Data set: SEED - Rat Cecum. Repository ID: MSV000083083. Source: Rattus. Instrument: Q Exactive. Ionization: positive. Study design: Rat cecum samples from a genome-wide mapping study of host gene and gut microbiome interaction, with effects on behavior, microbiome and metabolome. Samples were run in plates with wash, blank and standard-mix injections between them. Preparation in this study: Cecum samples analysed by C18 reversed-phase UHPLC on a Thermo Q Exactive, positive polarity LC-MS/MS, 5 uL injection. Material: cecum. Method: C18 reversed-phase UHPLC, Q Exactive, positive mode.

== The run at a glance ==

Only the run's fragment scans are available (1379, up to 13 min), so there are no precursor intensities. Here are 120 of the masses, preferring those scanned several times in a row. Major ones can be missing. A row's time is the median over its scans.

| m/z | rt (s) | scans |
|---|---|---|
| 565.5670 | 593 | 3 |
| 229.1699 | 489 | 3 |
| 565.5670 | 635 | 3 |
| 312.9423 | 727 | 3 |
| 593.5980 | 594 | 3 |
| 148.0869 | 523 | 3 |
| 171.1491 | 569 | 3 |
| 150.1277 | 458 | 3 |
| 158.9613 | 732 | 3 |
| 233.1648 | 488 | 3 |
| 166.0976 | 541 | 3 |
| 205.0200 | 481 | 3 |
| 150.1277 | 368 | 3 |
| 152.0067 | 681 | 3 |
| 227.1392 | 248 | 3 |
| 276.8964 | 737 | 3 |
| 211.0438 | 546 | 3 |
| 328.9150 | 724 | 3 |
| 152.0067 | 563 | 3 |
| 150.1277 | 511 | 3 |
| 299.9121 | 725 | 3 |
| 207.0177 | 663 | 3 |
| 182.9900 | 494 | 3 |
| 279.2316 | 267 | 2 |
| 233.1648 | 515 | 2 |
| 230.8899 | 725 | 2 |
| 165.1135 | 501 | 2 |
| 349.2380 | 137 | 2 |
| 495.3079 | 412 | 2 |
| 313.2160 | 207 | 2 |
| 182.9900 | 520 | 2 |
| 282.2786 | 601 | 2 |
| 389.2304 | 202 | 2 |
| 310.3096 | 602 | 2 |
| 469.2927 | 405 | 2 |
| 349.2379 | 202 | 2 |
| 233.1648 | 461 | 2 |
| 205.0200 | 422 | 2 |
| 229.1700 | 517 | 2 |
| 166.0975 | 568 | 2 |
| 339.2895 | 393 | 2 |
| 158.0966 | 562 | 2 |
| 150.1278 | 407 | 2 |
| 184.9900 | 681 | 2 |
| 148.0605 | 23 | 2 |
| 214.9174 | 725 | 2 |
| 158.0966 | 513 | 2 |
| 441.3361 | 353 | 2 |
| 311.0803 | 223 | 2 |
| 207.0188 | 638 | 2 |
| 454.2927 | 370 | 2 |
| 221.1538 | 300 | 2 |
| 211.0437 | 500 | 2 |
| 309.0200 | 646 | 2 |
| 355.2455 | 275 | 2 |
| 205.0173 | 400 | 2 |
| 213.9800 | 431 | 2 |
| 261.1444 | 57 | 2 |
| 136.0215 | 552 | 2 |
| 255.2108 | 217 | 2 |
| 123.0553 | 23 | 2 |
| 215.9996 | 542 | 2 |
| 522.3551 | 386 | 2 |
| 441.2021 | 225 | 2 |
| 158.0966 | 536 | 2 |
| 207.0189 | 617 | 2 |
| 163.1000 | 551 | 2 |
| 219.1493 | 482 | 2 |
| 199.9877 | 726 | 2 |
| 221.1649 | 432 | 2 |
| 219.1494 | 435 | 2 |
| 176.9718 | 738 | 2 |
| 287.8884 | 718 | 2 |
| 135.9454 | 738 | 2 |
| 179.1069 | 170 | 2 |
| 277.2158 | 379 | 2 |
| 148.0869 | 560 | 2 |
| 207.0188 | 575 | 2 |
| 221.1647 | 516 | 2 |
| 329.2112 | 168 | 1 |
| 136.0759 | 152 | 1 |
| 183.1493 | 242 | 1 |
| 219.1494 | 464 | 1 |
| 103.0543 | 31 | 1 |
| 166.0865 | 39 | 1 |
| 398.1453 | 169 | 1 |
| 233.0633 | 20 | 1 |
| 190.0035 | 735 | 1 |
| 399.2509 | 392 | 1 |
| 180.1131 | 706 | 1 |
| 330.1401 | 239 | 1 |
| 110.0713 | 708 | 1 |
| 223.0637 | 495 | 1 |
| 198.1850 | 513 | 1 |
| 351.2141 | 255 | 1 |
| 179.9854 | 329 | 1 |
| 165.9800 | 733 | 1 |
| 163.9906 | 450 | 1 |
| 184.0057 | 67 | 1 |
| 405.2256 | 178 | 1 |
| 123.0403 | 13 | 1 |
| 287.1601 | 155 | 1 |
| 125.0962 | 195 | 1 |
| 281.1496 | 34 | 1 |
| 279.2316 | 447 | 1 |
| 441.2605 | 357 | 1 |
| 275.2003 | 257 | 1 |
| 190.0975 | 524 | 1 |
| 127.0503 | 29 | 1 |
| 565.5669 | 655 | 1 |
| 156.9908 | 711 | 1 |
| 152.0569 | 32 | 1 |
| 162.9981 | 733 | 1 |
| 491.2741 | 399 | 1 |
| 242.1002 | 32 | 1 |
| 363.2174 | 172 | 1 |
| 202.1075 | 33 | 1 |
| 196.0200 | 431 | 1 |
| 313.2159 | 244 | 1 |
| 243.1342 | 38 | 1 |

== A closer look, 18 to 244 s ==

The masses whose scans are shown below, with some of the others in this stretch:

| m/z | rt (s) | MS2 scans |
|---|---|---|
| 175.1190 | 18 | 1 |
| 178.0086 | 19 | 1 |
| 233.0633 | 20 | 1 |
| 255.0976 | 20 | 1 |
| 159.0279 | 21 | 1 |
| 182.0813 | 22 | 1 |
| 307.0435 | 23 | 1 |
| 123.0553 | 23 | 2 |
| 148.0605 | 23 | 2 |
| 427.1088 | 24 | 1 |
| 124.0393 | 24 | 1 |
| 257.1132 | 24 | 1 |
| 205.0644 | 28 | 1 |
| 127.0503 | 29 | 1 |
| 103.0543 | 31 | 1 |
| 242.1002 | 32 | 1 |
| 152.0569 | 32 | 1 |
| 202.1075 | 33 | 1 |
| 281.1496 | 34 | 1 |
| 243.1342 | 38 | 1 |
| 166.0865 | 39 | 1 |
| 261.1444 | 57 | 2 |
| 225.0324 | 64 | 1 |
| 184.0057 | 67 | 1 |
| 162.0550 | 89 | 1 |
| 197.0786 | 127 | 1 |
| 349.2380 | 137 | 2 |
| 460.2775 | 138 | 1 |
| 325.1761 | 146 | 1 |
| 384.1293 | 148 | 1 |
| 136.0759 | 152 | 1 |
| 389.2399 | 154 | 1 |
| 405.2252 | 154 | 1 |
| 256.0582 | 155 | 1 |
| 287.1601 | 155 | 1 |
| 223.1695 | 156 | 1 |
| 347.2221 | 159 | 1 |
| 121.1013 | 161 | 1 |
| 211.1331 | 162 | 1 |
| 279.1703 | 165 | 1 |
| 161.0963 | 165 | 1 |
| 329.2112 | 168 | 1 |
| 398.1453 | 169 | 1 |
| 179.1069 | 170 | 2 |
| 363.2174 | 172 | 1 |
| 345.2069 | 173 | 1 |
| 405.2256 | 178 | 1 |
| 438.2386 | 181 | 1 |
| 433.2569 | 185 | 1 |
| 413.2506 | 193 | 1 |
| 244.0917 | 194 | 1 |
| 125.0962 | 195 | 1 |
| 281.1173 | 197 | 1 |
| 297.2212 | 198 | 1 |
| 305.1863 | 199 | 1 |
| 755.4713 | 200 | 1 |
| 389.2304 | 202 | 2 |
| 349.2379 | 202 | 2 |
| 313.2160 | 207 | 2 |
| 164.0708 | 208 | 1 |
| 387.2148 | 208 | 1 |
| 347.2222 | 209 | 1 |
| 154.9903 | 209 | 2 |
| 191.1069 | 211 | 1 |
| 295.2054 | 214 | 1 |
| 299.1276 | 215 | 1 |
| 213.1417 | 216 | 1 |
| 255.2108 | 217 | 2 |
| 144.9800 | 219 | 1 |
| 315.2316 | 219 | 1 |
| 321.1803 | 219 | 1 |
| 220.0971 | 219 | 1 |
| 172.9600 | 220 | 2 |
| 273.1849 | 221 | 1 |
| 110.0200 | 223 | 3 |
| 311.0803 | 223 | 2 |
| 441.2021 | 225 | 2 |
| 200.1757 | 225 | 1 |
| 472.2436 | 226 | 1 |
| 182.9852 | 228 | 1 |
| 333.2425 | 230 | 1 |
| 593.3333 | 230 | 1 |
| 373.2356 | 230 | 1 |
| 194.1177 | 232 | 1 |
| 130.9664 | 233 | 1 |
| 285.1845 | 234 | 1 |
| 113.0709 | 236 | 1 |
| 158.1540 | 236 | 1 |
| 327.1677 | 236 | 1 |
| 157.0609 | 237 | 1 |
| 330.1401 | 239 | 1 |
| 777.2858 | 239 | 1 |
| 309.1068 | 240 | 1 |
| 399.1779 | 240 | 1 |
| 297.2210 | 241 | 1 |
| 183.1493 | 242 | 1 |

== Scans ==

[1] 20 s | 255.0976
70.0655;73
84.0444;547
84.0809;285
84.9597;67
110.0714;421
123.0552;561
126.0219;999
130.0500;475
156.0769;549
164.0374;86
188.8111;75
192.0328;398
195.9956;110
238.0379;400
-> Losses from the precursor: C5H8O4 to 123.0552. Fragments with one fitting formula: 130.0500 C5H8NO3+, 123.0552 C6H7N2O+, 110.0714 C5H8N3+, 84.0809 C5H10N+, 84.0444 C4H6NO+, 70.0655 C4H8N+.

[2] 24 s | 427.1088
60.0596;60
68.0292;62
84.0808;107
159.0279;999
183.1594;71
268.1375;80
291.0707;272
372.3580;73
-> Candidate ion formulas, none certain: C23H18F3N2OS+ 0.67. If right, neutral C23H17F3N2OS, [M+H]+. Under C23H18F3N2OS+: assigned ions: 159.0279 C7H8FOS+, 84.0808 C5H10N+.

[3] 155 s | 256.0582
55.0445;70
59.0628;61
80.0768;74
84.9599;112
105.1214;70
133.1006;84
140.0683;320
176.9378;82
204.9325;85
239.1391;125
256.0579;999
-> Tentative composition C12H11NNaO4+. This ion alone may not settle the call.

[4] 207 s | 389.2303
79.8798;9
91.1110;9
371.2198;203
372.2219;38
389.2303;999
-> Tentatively Arbaprostil, CCCCCC(C)(O)C=CC1C(O)CC(=O)C1CC=CCCCC(=O)O or a related isomer (C21H34O5, [M+Na]+). (p = 0.52).
Peak assignments:
389.2303 C21H34NaO5+ precursor
371.2198 C21H32NaO4+ loss of H2O
Structure candidates for C21H34O5 [M+Na]+, most likely first:
Arbaprostil, CCCCCC(C)(O)C=CC1C(O)CC(=O)C1CC=CCCCC(=O)O (0.45)
CCCCC(C)C(O)C=CC1C(O)CC(=O)C1CC=CCCCC(=O)O (0.09)
15(R)-15-methyl Prostaglandin D2, CCCCCC(C)(O)C=CC1C(=O)CC(O)C1CC=CCCCC(=O)O (0.08)
CCCCCC(O)C=C(C)C1C(O)CC(=O)C1CC=CCCCC(=O)O (0.03)
something else (0.35)

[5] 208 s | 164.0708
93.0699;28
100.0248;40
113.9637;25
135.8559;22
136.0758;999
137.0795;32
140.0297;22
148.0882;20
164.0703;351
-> Composition C9H10NO2+; not identified further. A better scan would help confirm this. (p = 0.97).
Peak assignments:
164.0703 C9H10NO2+ precursor
136.0758 C8H10NO+ loss of CO
Structure candidates for C9H11NO3 [M+H-H2O]+, most likely first:
Tyrosine, NC(Cc1ccc(O)cc1)C(=O)O (0.27)
something else (0.73)

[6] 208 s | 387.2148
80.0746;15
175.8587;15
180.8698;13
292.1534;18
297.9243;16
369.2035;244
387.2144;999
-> Tentative composition C21H32NaO5+. (p = 0.84).
Peak assignments:
387.2144 C21H32NaO5+ precursor
369.2035 C21H30NaO4+ loss of H2O

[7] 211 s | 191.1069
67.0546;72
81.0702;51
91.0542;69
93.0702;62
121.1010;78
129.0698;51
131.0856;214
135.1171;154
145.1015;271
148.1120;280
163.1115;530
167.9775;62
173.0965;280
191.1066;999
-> Tentatively Ligustilide, CCCC=C1OC(=O)C2=C1CCC=C2 (C12H14O2, [M+H]+). (p = 0.61).
Peak assignments:
191.1066 C12H15O2+ precursor
173.0965 C12H13O+ loss of H2O
163.1115 C11H15O+ loss of CO
145.1015 C11H13+ loss of CH2O2
135.1171 C10H15+ loss of C2O2
131.0856 C10H11+ loss of C2H4O2
129.0698 C10H9+ loss of C2H6O2
121.1010 C9H13+ loss of C3H2O2
93.0702 C7H9+ loss of C5H6O2
91.0542 C7H7+
81.0702 C6H9+
67.0546 C5H7+
Structure candidates for C12H14O2 [M+H]+, most likely first:
Ligustilide, CCCC=C1OC(=O)C2=C1CCC=C2 (0.61)
something else (0.39)

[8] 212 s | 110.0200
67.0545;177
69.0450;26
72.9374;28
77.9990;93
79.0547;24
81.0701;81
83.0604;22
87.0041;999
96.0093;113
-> Reads as inorganic or metal-containing ion. A better scan would help confirm this. (p = 0.90)

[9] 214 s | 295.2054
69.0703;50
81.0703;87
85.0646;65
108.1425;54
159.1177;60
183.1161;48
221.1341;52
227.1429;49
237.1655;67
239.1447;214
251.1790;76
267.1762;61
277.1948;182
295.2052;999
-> Composition C21H27O+; not identified further. A better scan would help confirm this. (p = 0.98).
Peak assignments:
295.2052 C21H27O+ precursor
277.1948 C21H25+ loss of H2O
251.1790 C19H23+ loss of C2H4O
227.1429 C16H19O+ loss of C5H8
183.1161 C14H15+
159.1177 C12H15+
85.0646 C5H9O+
81.0703 C6H9+
69.0703 C5H9+
Structure candidates, most likely first:
dydrogesterone, CC(=O)C1CCC2C3C=CC4=CC(=O)CCC4(C)C3CCC12C as [M+H-H2O]+ (0.43)
C#CC1(O)C=CC2C3CCC4CC(=O)CCC4(C)C3CCC21C as [M+H-H2O]+ (0.04)
2,6,11,15-tetramethylheptadeca-2,4,6,8,10,12,14,16-octaenal, C=CC(C)=CC=CC(C)=CC=CC=C(C)C=CC=C(C)C=O as [M+H]+ (0.04)
CC(C)(O)c1ccc2c(c1)CCC1C2CCC2(C)C(=O)CCC12 as [M+H-H2O]+ (in silico) (0.03)
something else (0.46)

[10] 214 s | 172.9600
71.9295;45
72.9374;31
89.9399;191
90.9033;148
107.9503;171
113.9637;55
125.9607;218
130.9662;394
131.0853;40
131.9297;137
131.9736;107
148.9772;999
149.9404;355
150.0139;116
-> Reads as inorganic or metal-containing ion. (p = 0.80)

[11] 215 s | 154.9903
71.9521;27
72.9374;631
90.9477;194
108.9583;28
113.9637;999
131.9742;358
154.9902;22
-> Reads as inorganic or metal-containing ion. (p = 0.80)

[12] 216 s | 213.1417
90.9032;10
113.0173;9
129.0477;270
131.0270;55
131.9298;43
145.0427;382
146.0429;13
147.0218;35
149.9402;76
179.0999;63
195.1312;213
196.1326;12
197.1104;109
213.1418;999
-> Reads as inorganic or metal-containing ion. A better scan would help confirm this. (p = 0.78)

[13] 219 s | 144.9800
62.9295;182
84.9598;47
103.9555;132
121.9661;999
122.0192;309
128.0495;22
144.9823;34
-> Reads as inorganic or metal-containing ion. (p = 0.80)

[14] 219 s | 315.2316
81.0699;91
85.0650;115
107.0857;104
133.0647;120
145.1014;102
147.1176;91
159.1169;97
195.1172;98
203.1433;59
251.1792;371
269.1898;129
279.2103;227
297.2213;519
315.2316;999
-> Composition C21H31O2+; not identified further. (p = 1.00). Class: Steroids and steroid derivatives.
Peak assignments:
315.2316 C21H31O2+ precursor
297.2213 C21H29O+ loss of H2O
279.2103 C21H27+ loss of 2 H2O
269.1898 C19H25O+ loss of C2H6O
251.1792 C19H23+
203.1433 C14H19O+
159.1169 C12H15+
147.1176 C11H15+
145.1014 C11H13+
133.0647 C9H9O+
107.0857 C8H11+
85.0650 C5H9O+
81.0699 C6H9+
Structure candidates, most likely first:
7-Dehydropregnenolone, CC(=O)C1CCC2C3=CC=C4CC(O)CCC4(C)C3CCC12C as [M+H]+ (0.23)
Alfaxalone, CC(=O)C1CCC2C3CCC4CC(O)CCC4(C)C3C(=O)CC12C as [M+H-H2O]+ (0.14)
7alpha-hydroxypregnenolone, CC(=O)C1CCC2C3C(O)C=C4CC(O)CCC4(C)C3CCC12C as [M+H-H2O]+ (0.03)
something else (0.60)

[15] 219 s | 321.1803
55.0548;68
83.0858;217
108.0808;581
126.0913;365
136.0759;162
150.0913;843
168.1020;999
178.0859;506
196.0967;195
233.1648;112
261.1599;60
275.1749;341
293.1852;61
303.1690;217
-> C17H25N2O4+; most likely C17H24N2O4 as [M+H]+. No structure assigned. (p = 0.92).
Peak assignments:
293.1852 C16H25N2O3+ loss of CO
275.1749 C16H23N2O2+ loss of CH2O2
261.1599 C15H21N2O2+ loss of C2H4O2
233.1648 C14H21N2O+ loss of C3H4O3
196.0967 C10H14NO3+
178.0859 C10H12NO2+
168.1020 C9H14NO2+
150.0913 C9H12NO+
136.0759 C8H10NO+
126.0913 C7H12NO+
108.0808 C7H10N+
83.0858 C6H11+
55.0548 C4H7+

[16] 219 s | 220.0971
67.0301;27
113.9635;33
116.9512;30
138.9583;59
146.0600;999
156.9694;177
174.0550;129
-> Composition C12H14NO3+; not identified further. (p = 0.93).
Peak assignments:
174.0550 C10H8NO2+ loss of C2H6O
146.0600 C9H8NO+ loss of C3H6O2

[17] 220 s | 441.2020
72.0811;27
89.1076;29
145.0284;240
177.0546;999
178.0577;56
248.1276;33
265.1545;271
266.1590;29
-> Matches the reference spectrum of Diferuloyl putrescine. Formula C24H28N2O6, ion [M+H]+, structure COc1cc(C=CC(=O)NCCCCNC(=O)C=Cc2ccc(O)c(OC)c2)ccc1O.
Peak assignments:
265.1545 C14H21N2O3+
248.1276 C14H18NO3+
177.0546 C10H9O3+ feruloyl acylium
145.0284 C9H5O2+

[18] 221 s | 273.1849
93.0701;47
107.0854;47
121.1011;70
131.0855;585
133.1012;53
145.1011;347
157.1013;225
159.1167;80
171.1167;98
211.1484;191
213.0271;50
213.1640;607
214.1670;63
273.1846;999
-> Composition C18H25O2+; not identified further. (p = 1.00).
Peak assignments:
273.1846 C18H25O2+ precursor
213.1640 C16H21+ loss of C2H4O2
211.1484 C16H19+ loss of C2H6O2
171.1167 C13H15+
159.1167 C12H15+
157.1013 C12H13+
145.1011 C11H13+
133.1012 C10H13+
131.0855 C10H11+
121.1011 C9H13+
107.0854 C8H11+
93.0701 C7H9+

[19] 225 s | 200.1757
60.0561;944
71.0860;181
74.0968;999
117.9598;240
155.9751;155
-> C10H22N3O+; most likely C10H21N3O as [M+H]+. No structure assigned. (p = 0.81).
Peak assignments:
74.0968 C4H12N+
71.0860 C5H11+
Structure candidates for C10H21N3O [M+H]+, most likely first:
(nonan-3-ylideneamino)urea, CCCCCCC(CC)=NNC(N)=O (0.35)
something else (0.65)

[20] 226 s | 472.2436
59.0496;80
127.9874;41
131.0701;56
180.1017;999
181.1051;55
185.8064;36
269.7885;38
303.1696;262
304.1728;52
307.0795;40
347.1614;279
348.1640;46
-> Fragments with one fitting formula: 131.0701 C6H11O3+, 59.0496 C3H7O+.

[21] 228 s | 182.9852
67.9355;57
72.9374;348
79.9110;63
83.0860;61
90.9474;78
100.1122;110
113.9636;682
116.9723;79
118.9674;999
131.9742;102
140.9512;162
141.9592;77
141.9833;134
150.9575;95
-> Reads as inorganic or metal-containing ion. (p = 0.80)

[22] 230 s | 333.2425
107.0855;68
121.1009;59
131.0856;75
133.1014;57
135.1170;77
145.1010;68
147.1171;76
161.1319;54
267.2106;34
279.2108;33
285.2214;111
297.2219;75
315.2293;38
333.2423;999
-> Composition C21H33O3+; not identified further. (p = 1.00). Class: Steroids and steroid derivatives.
Peak assignments:
333.2423 C21H33O3+ precursor
297.2219 C21H29O+ loss of 2 H2O
285.2214 C20H29O+ loss of CH4O2
279.2108 C21H27+ loss of 3 H2O
267.2106 C20H27+
161.1319 C12H17+
147.1171 C11H15+
145.1010 C11H13+
135.1170 C10H15+
133.1014 C10H13+
131.0856 C10H11+
121.1009 C9H13+
107.0855 C8H11+

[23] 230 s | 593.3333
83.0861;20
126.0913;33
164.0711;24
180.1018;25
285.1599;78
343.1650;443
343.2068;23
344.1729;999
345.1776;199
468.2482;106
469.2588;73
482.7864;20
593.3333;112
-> C33H45N4O6+; most likely C33H44N4O6 as [M+H]+. No structure assigned. (p = 0.74).
Peak assignments:
593.3333 C33H45N4O6+ precursor
469.2588 C28H37O6+
468.2482 C26H34N3O5+
344.1729 C19H24N2O4+•
343.1650 C19H23N2O4+
285.1599 C17H21N2O2+
Structure candidates for C33H44N4O6 [M+H]+, most likely first:
CCC1=C(C)C(Cc2[nH]c(C=C3N=C(CC4NC(=O)C(C)C4CC)C(C)=C3CCC(=O)O)c(CCC(=O)O)c2C)NC1=O (in silico) (0.16)
something else (0.84)

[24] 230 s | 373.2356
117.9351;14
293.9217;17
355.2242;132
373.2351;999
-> Tentative composition C21H34NaO4+. (p = 0.81).
Peak assignments:
373.2351 C21H34NaO4+ precursor
355.2242 C21H32NaO3+ loss of H2O
Structure candidates for C21H34O4 [M+Na]+, most likely first:
CCCCCC(C)(O)C=CC1CCC(=O)C1CC=CCCCC(=O)O (0.12)
CCCCCC(C)(O)C=CC1C(O)=CC(O)C1CC=CCCCC=O (0.04)
something else (0.84)

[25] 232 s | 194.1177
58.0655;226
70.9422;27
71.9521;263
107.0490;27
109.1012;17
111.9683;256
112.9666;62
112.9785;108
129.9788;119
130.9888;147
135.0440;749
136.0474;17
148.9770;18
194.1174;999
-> C11H16NO2+; most likely C11H16NO2 as [M]+. No structure assigned. (p = 0.81).
Peak assignments:
194.1174 C11H16NO2+ precursor
135.0440 C8H7O2+ loss of C3H9N
58.0655 C3H8N+
Structure candidates for C11H16NO2 [M]+, most likely first:
(4-carboxyphenyl)methyl-trimethylazanium, C[N+](C)(C)Cc1ccc(C(=O)O)cc1 (0.48)
(3-carboxyphenyl)methyl-trimethylazanium, C[N+](C)(C)Cc1cccc(C(=O)O)c1 (0.03)
something else (0.49)

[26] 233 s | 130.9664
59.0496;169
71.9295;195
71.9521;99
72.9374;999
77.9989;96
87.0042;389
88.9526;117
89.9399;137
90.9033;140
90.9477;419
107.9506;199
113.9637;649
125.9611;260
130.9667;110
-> Reads as inorganic or metal-containing ion. (p = 0.80)

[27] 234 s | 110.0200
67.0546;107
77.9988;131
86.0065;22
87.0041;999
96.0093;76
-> Reads as inorganic or metal-containing ion. A better scan would help confirm this. (p = 0.90)

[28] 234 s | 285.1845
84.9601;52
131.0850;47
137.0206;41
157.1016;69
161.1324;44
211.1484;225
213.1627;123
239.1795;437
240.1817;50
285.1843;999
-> Composition C19H25O2+; not identified further. (p = 1.00).
Peak assignments:
285.1843 C19H25O2+ precursor
239.1795 C18H23+ loss of CH2O2
211.1484 C16H19+ loss of C3H6O2
161.1324 C12H17+
157.1016 C12H13+
131.0850 C10H11+

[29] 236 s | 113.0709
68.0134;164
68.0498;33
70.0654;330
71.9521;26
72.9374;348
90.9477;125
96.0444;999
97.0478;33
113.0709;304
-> C5H9N2O+; most likely C5H8N2O as [M+H]+. No structure assigned. (p = 0.94).
Peak assignments:
113.0709 C5H9N2O+ precursor
96.0444 C5H6NO+ loss of NH3
70.0654 C4H8N+ loss of HNCO
68.0134 C3H2NO+ loss of C2H7N

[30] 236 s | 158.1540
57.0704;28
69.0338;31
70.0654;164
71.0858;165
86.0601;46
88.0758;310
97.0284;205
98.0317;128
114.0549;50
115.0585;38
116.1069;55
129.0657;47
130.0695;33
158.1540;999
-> C9H20NO+; most likely C9H19NO as [M+H]+. No structure assigned. (p = 0.87).
Peak assignments:
158.1540 C9H20NO+ precursor
116.1069 C6H14NO+ loss of C3H6
88.0758 C4H10NO+ loss of C5H10
86.0601 C4H8NO+ loss of C5H12
71.0858 C5H11+ loss of C4H9NO
70.0654 C4H8N+ loss of C5H12O
69.0338 C4H5O+
57.0704 C4H9+

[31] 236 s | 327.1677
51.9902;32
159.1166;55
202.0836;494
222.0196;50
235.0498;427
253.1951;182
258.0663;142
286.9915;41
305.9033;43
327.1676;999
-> Tentative composition C17H24N2NaO3+. A better scan would help confirm this.

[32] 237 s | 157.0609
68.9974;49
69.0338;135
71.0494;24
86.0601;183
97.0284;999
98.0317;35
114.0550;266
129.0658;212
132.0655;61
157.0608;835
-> Composition C6H9N2O3+; not identified further. May be an in-source fragment. (p = 1.00).
Peak assignments:
157.0608 C6H9N2O3+ precursor
129.0658 C5H9N2O2+ loss of CO
114.0550 C5H8NO2+ loss of HNCO
97.0284 C5H5O2+ loss of CH4N2O
86.0601 C4H8NO+ loss of C2HNO2
69.0338 C4H5O+ loss of C2H4N2O2
68.9974 C3HO2+ loss of C3H8N2O

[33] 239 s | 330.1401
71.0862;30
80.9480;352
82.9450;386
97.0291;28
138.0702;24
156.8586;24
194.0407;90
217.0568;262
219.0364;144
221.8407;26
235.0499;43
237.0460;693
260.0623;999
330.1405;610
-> Composition C12H20N5O6+; not identified further. This ion alone may not settle the call.

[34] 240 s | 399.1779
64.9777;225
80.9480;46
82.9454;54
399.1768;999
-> Tentative composition C21H28NaO6+. A better scan would help confirm this.

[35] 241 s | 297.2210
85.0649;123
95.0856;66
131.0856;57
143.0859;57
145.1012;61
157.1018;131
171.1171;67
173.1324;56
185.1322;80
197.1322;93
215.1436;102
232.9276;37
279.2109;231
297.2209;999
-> Composition C21H29O+; not identified further. (p = 0.99). Class: Steroids and steroid derivatives.
Peak assignments:
297.2209 C21H29O+ precursor
279.2109 C21H27+ loss of H2O
215.1436 C15H19O+ loss of C6H10
197.1322 C15H17+
185.1322 C14H17+
173.1324 C13H17+
171.1171 C13H15+
157.1018 C12H13+
145.1012 C11H13+
143.0859 C11H11+
131.0856 C10H11+
95.0856 C7H11+
85.0649 C5H9O+
Structure candidates, most likely first:
CC(=O)C1CCC2C3=CC=C4C=CCCC4(C)C3CCC12C as [M+H]+ (0.34)
7-Dehydropregnenolone, CC(=O)C1CCC2C3=CC=C4CC(O)CCC4(C)C3CCC12C as [M+H-H2O]+ (0.18)
something else (0.48)

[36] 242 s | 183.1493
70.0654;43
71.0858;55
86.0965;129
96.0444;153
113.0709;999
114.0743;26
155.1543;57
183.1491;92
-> Composition C10H19N2O+; not identified further. (p = 1.00).
Peak assignments:
183.1491 C10H19N2O+ precursor
155.1543 C9H19N2+ loss of CO
113.0709 C5H9N2O+ loss of C5H10
96.0444 C5H6NO+ loss of C5H13N
86.0965 C5H12N+ loss of C5H7NO
71.0858 C5H11+
70.0654 C4H8N+

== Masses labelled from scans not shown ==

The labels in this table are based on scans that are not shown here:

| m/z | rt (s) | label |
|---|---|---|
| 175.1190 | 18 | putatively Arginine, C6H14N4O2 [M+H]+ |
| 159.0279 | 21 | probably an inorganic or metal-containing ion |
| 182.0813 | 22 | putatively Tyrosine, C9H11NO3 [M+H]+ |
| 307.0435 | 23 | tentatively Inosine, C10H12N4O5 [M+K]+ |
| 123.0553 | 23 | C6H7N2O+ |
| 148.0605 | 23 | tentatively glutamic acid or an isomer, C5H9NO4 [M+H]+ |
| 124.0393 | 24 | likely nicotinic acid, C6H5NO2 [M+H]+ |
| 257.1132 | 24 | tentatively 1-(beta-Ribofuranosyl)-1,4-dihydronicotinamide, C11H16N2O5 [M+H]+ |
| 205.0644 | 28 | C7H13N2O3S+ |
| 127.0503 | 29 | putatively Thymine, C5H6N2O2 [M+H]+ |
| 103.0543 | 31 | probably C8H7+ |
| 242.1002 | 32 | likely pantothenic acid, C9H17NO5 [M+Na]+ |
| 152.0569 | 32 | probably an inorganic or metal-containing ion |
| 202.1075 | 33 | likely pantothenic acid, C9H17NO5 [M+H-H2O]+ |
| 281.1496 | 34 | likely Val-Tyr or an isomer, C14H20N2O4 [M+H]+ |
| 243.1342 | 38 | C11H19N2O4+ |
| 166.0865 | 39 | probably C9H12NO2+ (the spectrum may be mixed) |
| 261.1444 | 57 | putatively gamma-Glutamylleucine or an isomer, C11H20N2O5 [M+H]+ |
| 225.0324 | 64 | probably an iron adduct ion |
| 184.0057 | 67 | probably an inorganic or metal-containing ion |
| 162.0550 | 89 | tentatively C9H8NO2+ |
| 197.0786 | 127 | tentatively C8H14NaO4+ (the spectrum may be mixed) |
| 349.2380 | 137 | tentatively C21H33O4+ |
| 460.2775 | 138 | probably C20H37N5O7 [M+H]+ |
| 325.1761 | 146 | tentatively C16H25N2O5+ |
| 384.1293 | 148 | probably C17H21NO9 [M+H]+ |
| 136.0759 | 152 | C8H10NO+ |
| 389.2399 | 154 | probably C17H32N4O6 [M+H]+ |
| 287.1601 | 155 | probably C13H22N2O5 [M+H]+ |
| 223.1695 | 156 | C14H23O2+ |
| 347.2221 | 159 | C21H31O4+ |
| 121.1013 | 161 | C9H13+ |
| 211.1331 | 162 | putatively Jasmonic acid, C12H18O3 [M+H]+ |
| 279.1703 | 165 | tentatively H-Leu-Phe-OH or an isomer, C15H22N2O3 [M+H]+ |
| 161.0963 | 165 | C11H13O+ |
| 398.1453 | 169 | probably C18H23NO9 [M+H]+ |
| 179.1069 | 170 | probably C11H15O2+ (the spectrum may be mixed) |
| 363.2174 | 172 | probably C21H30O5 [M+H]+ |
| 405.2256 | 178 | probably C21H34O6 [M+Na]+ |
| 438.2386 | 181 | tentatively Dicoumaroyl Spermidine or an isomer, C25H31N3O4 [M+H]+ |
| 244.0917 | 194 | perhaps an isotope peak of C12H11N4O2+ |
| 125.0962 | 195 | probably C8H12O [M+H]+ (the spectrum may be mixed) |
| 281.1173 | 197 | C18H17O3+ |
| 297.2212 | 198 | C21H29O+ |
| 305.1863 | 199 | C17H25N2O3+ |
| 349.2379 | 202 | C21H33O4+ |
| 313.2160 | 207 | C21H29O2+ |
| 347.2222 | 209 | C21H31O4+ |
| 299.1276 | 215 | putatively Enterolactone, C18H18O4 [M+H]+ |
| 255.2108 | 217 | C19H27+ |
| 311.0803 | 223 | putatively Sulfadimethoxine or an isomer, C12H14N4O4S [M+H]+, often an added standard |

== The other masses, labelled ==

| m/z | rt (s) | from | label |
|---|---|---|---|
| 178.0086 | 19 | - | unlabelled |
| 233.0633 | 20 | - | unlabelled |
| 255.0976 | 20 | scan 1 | unlabelled |
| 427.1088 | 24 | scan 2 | unlabelled |
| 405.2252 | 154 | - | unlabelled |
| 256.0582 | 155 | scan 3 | tentatively C12H11NNaO4+ |
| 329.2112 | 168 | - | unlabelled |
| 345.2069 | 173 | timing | probably [M+H-H2O]+ of the molecule that gives 363.2174 (C21H30O5) |
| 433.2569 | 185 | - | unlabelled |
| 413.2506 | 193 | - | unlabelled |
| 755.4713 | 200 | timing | probably [2M+Na]+ of the molecule that gives 389.2304 (tentatively Arbaprostil or an isomer) |
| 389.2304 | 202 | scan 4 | tentatively Arbaprostil or an isomer, C21H34O5 [M+Na]+ |
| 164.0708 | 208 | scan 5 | probably C9H10NO2+ |
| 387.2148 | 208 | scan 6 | tentatively C21H32NaO5+ |
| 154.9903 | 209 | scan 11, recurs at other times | probably an inorganic or metal-containing ion (perhaps background, or a peak's tail) |
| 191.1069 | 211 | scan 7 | tentatively Ligustilide, C12H14O2 [M+H]+ |
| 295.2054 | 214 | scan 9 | probably C21H27O+ |
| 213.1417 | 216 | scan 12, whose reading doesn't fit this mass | unlabelled |
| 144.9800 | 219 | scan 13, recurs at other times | probably an inorganic or metal-containing ion (perhaps background, or a peak's tail) |
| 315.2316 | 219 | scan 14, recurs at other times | C21H31O2+ (perhaps background, or a peak's tail) |
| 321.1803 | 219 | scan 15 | probably C17H24N2O4 [M+H]+ |
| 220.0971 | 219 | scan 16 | C12H14NO3+ |
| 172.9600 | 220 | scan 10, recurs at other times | probably an inorganic or metal-containing ion (perhaps background, or a peak's tail) |
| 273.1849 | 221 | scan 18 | C18H25O2+ |
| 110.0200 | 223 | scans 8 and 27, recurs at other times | probably an inorganic or metal-containing ion (perhaps background, or a peak's tail) |
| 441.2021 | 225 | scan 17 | putatively Diferuloyl putrescine, C24H28N2O6 [M+H]+ |
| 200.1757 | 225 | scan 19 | probably C10H21N3O [M+H]+ |
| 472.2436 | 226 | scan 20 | unlabelled |
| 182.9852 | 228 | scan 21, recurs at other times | probably an inorganic or metal-containing ion (perhaps background, or a peak's tail) |
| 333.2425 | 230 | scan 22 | C21H33O3+ |
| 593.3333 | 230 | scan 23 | probably C33H44N4O6 [M+H]+ |
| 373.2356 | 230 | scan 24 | tentatively C21H34NaO4+ |
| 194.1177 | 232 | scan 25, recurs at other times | probably C11H16NO2 [M]+ (perhaps background, or a peak's tail) |
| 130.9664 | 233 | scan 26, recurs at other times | probably an inorganic or metal-containing ion (perhaps background, or a peak's tail) |
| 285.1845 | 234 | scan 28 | C19H25O2+ |
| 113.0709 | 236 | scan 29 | probably C5H8N2O [M+H]+ |
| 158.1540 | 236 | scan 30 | probably C9H19NO [M+H]+ |
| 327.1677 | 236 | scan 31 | tentatively C17H24N2NaO3+ |
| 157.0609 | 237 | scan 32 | C6H9N2O3+ |
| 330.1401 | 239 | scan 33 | probably C12H20N5O6+ |
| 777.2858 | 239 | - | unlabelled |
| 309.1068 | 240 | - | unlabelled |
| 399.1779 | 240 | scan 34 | tentatively C21H28NaO6+ |
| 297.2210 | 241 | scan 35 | C21H29O+ |
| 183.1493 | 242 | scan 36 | C10H19N2O+ |

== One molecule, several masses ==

- At 172 s, 2 masses probably come from one molecule, C21H30O5: 363.2174 [M+H]+ and 345.2069 [M+H-H2O]+.
- At 202 s, 2 masses probably come from one molecule, tentatively Arbaprostil or an isomer (C21H34O5): 389.2304 [M+Na]+ and 755.4713 [2M+Na]+.